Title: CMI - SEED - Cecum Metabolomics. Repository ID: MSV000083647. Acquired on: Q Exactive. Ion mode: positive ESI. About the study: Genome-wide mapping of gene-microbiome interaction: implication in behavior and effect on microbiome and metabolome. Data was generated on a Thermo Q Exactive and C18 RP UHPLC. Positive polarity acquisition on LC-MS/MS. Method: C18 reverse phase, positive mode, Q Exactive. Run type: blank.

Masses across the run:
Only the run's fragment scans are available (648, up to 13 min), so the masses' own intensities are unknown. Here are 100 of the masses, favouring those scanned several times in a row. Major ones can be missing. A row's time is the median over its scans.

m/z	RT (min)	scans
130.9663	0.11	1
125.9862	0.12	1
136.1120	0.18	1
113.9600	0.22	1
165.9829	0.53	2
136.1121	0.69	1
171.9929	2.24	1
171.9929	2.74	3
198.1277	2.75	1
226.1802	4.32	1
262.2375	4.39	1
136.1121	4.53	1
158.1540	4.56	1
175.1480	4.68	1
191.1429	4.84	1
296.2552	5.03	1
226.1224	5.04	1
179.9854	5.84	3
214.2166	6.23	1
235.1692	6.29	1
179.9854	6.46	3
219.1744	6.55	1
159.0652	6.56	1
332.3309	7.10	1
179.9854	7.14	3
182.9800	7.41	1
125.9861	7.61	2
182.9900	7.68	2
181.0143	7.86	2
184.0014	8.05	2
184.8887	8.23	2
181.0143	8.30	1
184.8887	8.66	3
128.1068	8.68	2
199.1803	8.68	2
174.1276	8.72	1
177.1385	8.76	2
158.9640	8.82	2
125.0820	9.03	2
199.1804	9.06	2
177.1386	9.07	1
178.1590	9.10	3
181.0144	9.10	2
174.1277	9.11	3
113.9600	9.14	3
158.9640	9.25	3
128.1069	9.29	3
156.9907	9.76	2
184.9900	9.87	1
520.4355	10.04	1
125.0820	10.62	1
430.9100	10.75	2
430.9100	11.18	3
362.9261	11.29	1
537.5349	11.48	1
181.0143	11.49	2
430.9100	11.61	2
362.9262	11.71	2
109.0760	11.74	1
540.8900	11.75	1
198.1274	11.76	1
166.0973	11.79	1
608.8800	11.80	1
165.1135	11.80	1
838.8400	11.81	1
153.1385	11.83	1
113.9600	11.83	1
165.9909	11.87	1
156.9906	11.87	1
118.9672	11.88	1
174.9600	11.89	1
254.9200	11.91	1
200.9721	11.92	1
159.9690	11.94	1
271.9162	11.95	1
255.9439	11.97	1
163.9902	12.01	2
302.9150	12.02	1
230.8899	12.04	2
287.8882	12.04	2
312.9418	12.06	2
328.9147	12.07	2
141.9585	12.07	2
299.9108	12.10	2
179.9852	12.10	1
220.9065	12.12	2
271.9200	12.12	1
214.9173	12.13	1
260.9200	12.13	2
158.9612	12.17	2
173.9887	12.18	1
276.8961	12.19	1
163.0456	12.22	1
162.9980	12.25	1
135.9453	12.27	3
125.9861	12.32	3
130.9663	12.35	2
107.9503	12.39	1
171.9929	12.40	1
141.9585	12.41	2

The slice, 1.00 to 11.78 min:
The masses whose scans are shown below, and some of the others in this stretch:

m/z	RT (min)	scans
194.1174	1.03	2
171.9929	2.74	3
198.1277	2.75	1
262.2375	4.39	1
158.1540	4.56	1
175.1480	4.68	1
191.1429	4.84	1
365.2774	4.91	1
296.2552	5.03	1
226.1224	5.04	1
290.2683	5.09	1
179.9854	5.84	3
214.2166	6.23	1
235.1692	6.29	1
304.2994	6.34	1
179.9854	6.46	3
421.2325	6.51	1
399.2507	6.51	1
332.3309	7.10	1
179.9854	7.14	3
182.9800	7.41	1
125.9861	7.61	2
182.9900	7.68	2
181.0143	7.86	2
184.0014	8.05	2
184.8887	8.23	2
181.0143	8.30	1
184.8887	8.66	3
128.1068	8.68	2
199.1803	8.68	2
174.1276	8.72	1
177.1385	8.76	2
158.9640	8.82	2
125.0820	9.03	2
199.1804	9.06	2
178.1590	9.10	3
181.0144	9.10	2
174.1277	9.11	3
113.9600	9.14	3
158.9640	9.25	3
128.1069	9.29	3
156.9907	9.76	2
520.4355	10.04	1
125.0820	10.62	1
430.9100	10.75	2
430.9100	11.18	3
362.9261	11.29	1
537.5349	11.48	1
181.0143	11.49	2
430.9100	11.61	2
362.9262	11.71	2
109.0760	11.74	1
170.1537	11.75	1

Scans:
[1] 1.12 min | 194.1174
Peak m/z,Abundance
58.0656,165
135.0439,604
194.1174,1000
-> Likely formula C11H15NO2 ([M+H]+, ion C11H16NO2+).
Chance of each structure for C11H15NO2 [M+H]+: pentyl pyridine-4-carboxylate, CCCCCOC(=O)c1ccncc1 0.24; 1,3-Benzodioxolylbutanamine, CCC(N)Cc1ccc2c(c1)OCO2 0.03; none of these 0.73
Assigned peaks: m/z 194.1174 C11H16NO2+ (precursor); m/z 135.0439 C8H7O2+ (loss of C3H9N); m/z 58.0656 C3H8N+

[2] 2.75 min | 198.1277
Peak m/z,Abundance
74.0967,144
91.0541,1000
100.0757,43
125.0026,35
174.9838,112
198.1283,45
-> The ion is C14H16N+. Likely class: Pyridines and derivatives.
Assigned peaks: m/z 198.1283 C14H16N+ (precursor); m/z 91.0541 C7H7+

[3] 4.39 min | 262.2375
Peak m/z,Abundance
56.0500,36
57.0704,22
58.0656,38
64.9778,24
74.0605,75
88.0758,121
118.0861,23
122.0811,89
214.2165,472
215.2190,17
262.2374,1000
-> The ion is C14H32NO3+.
Assigned peaks: m/z 262.2374 C14H32NO3+ (precursor); m/z 214.2165 C13H28NO+ (loss of CH4O2); m/z 122.0811 C4H12NO3+; m/z 118.0861 C5H12NO2+; m/z 88.0758 C4H10NO+; m/z 74.0605 C3H8NO+; m/z 58.0656 C3H8N+; m/z 57.0704 C4H9+; m/z 56.0500 C3H6N+

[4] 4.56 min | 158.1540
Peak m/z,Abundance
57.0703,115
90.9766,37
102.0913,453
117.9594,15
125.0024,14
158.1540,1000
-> Likely formula C9H19NO ([M+H]+, ion C9H20NO+).
Assigned peaks: m/z 158.1540 C9H20NO+ (precursor); m/z 102.0913 C5H12NO+ (loss of C4H8); m/z 57.0703 C4H9+

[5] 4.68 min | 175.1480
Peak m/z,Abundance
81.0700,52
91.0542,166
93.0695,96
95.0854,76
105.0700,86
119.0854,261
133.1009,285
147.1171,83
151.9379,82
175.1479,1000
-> The ion is C13H19+.
Chance of each structure for C13H20O [M+H-H2O]+: 2,5,5-trimethyl-1,3,6,7-tetrahydronaphthalen-2-ol, CC1(O)CC=C2C(=CCCC2(C)C)C1 0.12; CC1=CC2=CC(O)CC(C)(C)C2CC1 (in silico) 0.03; none of these 0.85
Assigned peaks: m/z 175.1479 C13H19+ (precursor); m/z 147.1171 C11H15+ (loss of C2H4); m/z 133.1009 C10H13+ (loss of C3H6); m/z 119.0854 C9H11+ (loss of C4H8); m/z 105.0700 C8H9+ (loss of C5H10); m/z 95.0854 C7H11+ (loss of C6H8); m/z 93.0695 C7H9+ (loss of C6H10); m/z 91.0542 C7H7+ (loss of C6H12); m/z 81.0700 C6H9+ (loss of C7H10)

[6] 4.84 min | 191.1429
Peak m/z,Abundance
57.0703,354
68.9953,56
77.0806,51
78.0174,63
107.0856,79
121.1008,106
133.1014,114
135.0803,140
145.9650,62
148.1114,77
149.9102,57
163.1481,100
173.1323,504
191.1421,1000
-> The ion is C13H19O+.
Assigned peaks: m/z 191.1421 C13H19O+ (precursor); m/z 173.1323 C13H17+ (loss of H2O); m/z 163.1481 C12H19+ (loss of CO); m/z 135.0803 C9H11O+ (loss of C4H8); m/z 133.1014 C10H13+ (loss of C3H6O); m/z 121.1008 C9H13+ (loss of C4H6O); m/z 107.0856 C8H11+ (loss of C5H8O); m/z 57.0703 C4H9+

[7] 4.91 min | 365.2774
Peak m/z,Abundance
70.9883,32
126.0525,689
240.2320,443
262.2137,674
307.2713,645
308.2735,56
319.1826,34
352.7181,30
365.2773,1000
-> [M+Na]+ of C19H38N2O3: Lauramidopropyl betaine, CCCCCCCCCCCC(=O)NCCC[N+](C)(C)CC(=O)[O-], or an isomer much like it. Likely class: Carboxylic acids and derivatives.
Assigned peaks: m/z 365.2773 C19H38N2NaO3+ (precursor); m/z 307.2713 C17H36N2NaO+ (loss of C2H2O2); m/z 262.2137 C15H29NNaO+; m/z 240.2320 C15H30NO+; m/z 126.0525 C4H9NNaO2+

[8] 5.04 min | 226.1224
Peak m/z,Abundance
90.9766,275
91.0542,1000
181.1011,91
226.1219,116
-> The ion is C15H16NO+.
Assigned peaks: m/z 226.1219 C15H16NO+ (precursor); m/z 181.1011 C14H13+ (loss of CH3NO); m/z 91.0542 C7H7+

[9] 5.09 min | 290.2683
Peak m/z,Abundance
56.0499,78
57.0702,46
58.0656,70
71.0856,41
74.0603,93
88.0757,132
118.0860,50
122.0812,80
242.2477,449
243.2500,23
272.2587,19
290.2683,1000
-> Likely formula C16H35NO3 ([M+H]+, ion C16H36NO3+). Likely class: Organonitrogen compounds.
Chance of each structure for C16H35NO3 [M+H]+: N,N-bis(2-hydroxyethyl)dodecan-1-amine oxide, CCCCCCCCCCCC[N+]([O-])(CCO)CCO 0.49; none of these 0.51
Assigned peaks: m/z 290.2683 C16H36NO3+ (precursor); m/z 272.2587 C16H34NO2+ (loss of H2O); m/z 242.2477 C15H32NO+ (loss of CH4O2); m/z 122.0812 C4H12NO3+; m/z 118.0860 C5H12NO2+; m/z 88.0757 C4H10NO+; m/z 74.0603 C3H8NO+; m/z 71.0856 C5H11+; m/z 58.0656 C3H8N+; m/z 57.0702 C4H9+; m/z 56.0499 C3H6N+

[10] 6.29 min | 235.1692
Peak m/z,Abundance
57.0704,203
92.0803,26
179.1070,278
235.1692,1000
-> Likely formula C15H22O2 ([M+H]+, ion C15H23O2+).
Chance of each structure for C15H22O2 [M+H]+: 3,5-Ditert-butyl-4-hydroxybenzaldehyde, CC(C)(C)c1cc(C=O)cc(C(C)(C)C)c1O 0.32; 3,5-Di-tert-butylsalicylaldehyde, CC(C)(C)c1cc(C=O)c(O)c(C(C)(C)C)c1 0.09; 1-(4-butoxyphenyl)pentan-1-one, CCCCOc1ccc(C(=O)CCCC)cc1 0.09; none of these 0.50
Assigned peaks: m/z 235.1692 C15H23O2+ (precursor); m/z 179.1070 C11H15O2+ (loss of C4H8); m/z 57.0704 C4H9+

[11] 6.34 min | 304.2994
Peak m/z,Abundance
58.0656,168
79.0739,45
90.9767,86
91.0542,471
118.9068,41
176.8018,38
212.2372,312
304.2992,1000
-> [M]+ of C21H38N: Benzododecinium, CCCCCCCCCCCC[N+](C)(C)Cc1ccccc1, or an isomer much like it. Likely class: Benzene and substituted derivatives.
Assigned peaks: m/z 304.2992 C21H38N+ (precursor); m/z 212.2372 C14H30N+ (loss of C7H8); m/z 91.0542 C7H7+; m/z 58.0656 C3H8N+

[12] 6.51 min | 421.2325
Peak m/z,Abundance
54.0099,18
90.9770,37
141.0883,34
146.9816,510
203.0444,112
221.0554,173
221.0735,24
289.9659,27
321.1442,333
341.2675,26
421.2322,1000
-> Likely formula C18H39O7P ([M+Na]+, ion C18H39NaO7P+). Likely class: Organic phosphoric acids and derivatives.
Chance of each structure for C18H39O7P [M+Na]+: Tri(butoxyethyl)phosphate, CCCCOCCOP(=O)(OCCOCCCC)OCCOCCCC 0.17; none of these 0.83
Assigned peaks: m/z 421.2322 C18H39NaO7P+ (precursor); m/z 341.2675 C18H38NaO4+ (loss of HPO3); m/z 321.1442 C12H27NaO6P+; m/z 221.0554 C6H15NaO5P+; m/z 203.0444 C6H13NaO4P+; m/z 146.9816 C2H5NaO4P+; m/z 141.0883 C6H14NaO2+

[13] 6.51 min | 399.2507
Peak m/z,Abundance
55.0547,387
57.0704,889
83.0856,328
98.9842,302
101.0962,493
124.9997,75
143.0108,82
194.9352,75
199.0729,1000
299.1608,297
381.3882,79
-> Appears at about the same time as scan 12, and together they fit one molecule, C18H39O7P, as [M+Na]+ there and [M+H]+ here. [M+H]+ of C18H39O7P: Tri(butoxyethyl)phosphate, CCCCOCCOP(=O)(OCCOCCCC)OCCOCCCC. Likely class: Organic phosphoric acids and derivatives.
Chance of each structure for C18H39O7P [M+H]+: Tri(butoxyethyl)phosphate, CCCCOCCOP(=O)(OCCOCCCC)OCCOCCCC 0.97; none of these 0.03
Assigned peaks: m/z 299.1608 C12H28O6P+; m/z 199.0729 C6H16O5P+; m/z 143.0108 C2H8O5P+; m/z 124.9997 C2H6O4P+; m/z 101.0962 C6H13O+; m/z 98.9842 H4O4P+; m/z 83.0856 C6H11+; m/z 57.0704 C4H9+; m/z 55.0547 C4H7+

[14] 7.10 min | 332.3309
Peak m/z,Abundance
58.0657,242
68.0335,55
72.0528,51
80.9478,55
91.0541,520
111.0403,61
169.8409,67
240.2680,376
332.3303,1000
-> [M]+ of C23H42N: Benzyl-dimethyl-tetradecylammonium, CCCCCCCCCCCCCC[N+](C)(C)Cc1ccccc1, or an isomer much like it. Likely class: Benzene and substituted derivatives.
Assigned peaks: m/z 332.3303 C23H42N+ (precursor); m/z 240.2680 C16H34N+ (loss of C7H8); m/z 91.0541 C7H7+; m/z 58.0657 C3H8N+

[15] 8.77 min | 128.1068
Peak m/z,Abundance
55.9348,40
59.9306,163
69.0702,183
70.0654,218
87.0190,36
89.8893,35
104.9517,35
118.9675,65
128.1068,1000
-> The ion is C7H14NO+.
Chance of each structure for C7H13NO [M+H]+: 1-acetylpiperidine, CC(=O)N1CCCCC1 0.13; none of these 0.87
Assigned peaks: m/z 128.1068 C7H14NO+ (precursor); m/z 70.0654 C4H8N+ (loss of C3H6O); m/z 69.0702 C5H9+ (loss of C2H5NO)

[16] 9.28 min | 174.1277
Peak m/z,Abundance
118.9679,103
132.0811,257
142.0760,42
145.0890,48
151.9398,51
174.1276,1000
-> Likely formula C12H15N ([M+H]+, ion C12H16N+).
Assigned peaks: m/z 174.1276 C12H16N+ (precursor); m/z 145.0890 C10H11N+•; m/z 132.0811 C9H10N+ (loss of C3H6)

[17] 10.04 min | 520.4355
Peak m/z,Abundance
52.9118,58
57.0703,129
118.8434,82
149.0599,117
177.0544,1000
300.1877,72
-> Likely formula C32H54O4 ([M+NH4]+, ion C32H58NO4+).
Assigned peaks: m/z 177.0544 C10H9O3+; m/z 149.0599 C9H9O2+; m/z 57.0703 C4H9+

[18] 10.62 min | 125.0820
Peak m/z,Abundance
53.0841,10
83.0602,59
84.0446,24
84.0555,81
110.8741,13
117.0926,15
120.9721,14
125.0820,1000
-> The ion is C5H9N4+.
Assigned peaks: m/z 125.0820 C5H9N4+ (precursor); m/z 84.0555 C3H6N3+ (loss of C2H3N); m/z 83.0602 C4H7N2+ (loss of CH2N2)

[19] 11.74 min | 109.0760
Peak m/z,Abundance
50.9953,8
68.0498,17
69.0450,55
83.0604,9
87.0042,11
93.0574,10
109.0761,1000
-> The ion is C6H9N2+.
Assigned peaks: m/z 109.0761 C6H9N2+ (precursor); m/z 93.0574 C6H7N+•; m/z 83.0604 C4H7N2+ (loss of C2H2); m/z 69.0450 C3H5N2+ (loss of C3H4); m/z 68.0498 C4H6N+ (loss of C2H3N)

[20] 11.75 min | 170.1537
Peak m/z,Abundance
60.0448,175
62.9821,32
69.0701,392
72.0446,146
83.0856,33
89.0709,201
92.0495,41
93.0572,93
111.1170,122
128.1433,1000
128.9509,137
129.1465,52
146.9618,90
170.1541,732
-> The ion is C10H20NO+.
Assigned peaks: m/z 170.1541 C10H20NO+ (precursor); m/z 128.1433 C8H18N+ (loss of C2H2O); m/z 111.1170 C8H15+ (loss of C2H5NO); m/z 72.0446 C3H6NO+ (loss of C7H14); m/z 69.0701 C5H9+; m/z 60.0448 C2H6NO+

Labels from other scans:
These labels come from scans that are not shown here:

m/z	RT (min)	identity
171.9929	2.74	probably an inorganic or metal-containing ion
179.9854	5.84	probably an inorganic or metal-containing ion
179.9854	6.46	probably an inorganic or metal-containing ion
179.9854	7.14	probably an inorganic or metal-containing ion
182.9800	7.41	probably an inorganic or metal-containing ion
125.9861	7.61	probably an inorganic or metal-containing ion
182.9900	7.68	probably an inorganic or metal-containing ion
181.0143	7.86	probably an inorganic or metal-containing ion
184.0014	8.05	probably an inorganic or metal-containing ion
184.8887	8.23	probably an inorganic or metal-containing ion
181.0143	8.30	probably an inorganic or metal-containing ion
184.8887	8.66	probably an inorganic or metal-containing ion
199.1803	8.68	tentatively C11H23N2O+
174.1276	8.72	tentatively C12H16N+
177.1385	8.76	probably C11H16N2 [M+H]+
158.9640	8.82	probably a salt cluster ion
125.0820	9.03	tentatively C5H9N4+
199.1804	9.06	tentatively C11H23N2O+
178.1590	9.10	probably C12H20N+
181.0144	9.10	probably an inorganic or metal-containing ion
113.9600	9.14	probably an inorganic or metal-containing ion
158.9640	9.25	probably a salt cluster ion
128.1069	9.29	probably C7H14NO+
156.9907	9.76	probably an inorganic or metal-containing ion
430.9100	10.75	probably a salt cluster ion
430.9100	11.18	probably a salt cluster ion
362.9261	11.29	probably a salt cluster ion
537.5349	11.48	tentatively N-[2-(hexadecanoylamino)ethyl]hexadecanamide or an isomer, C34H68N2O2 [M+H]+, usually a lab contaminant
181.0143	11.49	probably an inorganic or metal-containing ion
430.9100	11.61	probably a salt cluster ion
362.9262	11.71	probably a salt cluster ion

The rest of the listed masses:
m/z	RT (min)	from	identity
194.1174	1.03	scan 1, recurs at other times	probably C11H15NO2 [M+H]+ (perhaps background, or a peak's tail)
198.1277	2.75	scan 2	C14H16N+
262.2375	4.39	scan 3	C14H32NO3+
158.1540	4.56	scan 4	probably C9H19NO [M+H]+
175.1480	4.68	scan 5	C13H19+
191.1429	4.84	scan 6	C13H19O+
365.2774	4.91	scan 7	Lauramidopropyl betaine or an isomer, C19H38N2O3 [M+Na]+, usually a lab contaminant
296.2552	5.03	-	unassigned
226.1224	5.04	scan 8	C15H16NO+
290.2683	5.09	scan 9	probably C16H35NO3 [M+H]+
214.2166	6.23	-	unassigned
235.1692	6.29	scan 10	probably C15H22O2 [M+H]+
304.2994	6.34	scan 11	Benzododecinium or an isomer, C21H38N [M]+, usually a lab contaminant
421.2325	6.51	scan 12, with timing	probably [M+Na]+ of the molecule that gives 399.2507 (Tri(butoxyethyl)phosphate), usually a lab contaminant
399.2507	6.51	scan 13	Tri(butoxyethyl)phosphate, C18H39O7P [M+H]+, usually a lab contaminant
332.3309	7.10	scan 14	Benzyl-dimethyl-tetradecylammonium or an isomer, C23H42N [M]+, usually a lab contaminant
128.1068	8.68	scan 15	C7H14NO+
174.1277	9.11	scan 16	probably C12H15N [M+H]+
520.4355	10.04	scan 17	probably C32H54O4 [M+NH4]+
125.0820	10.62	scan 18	C5H9N4+
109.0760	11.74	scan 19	C6H9N2+
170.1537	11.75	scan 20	C10H20NO+

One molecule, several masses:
- At 6.51 min, 2 masses probably come from one molecule, Tri(butoxyethyl)phosphate (C18H39O7P), usually a lab contaminant: 399.2507 [M+H]+ and 421.2325 [M+Na]+.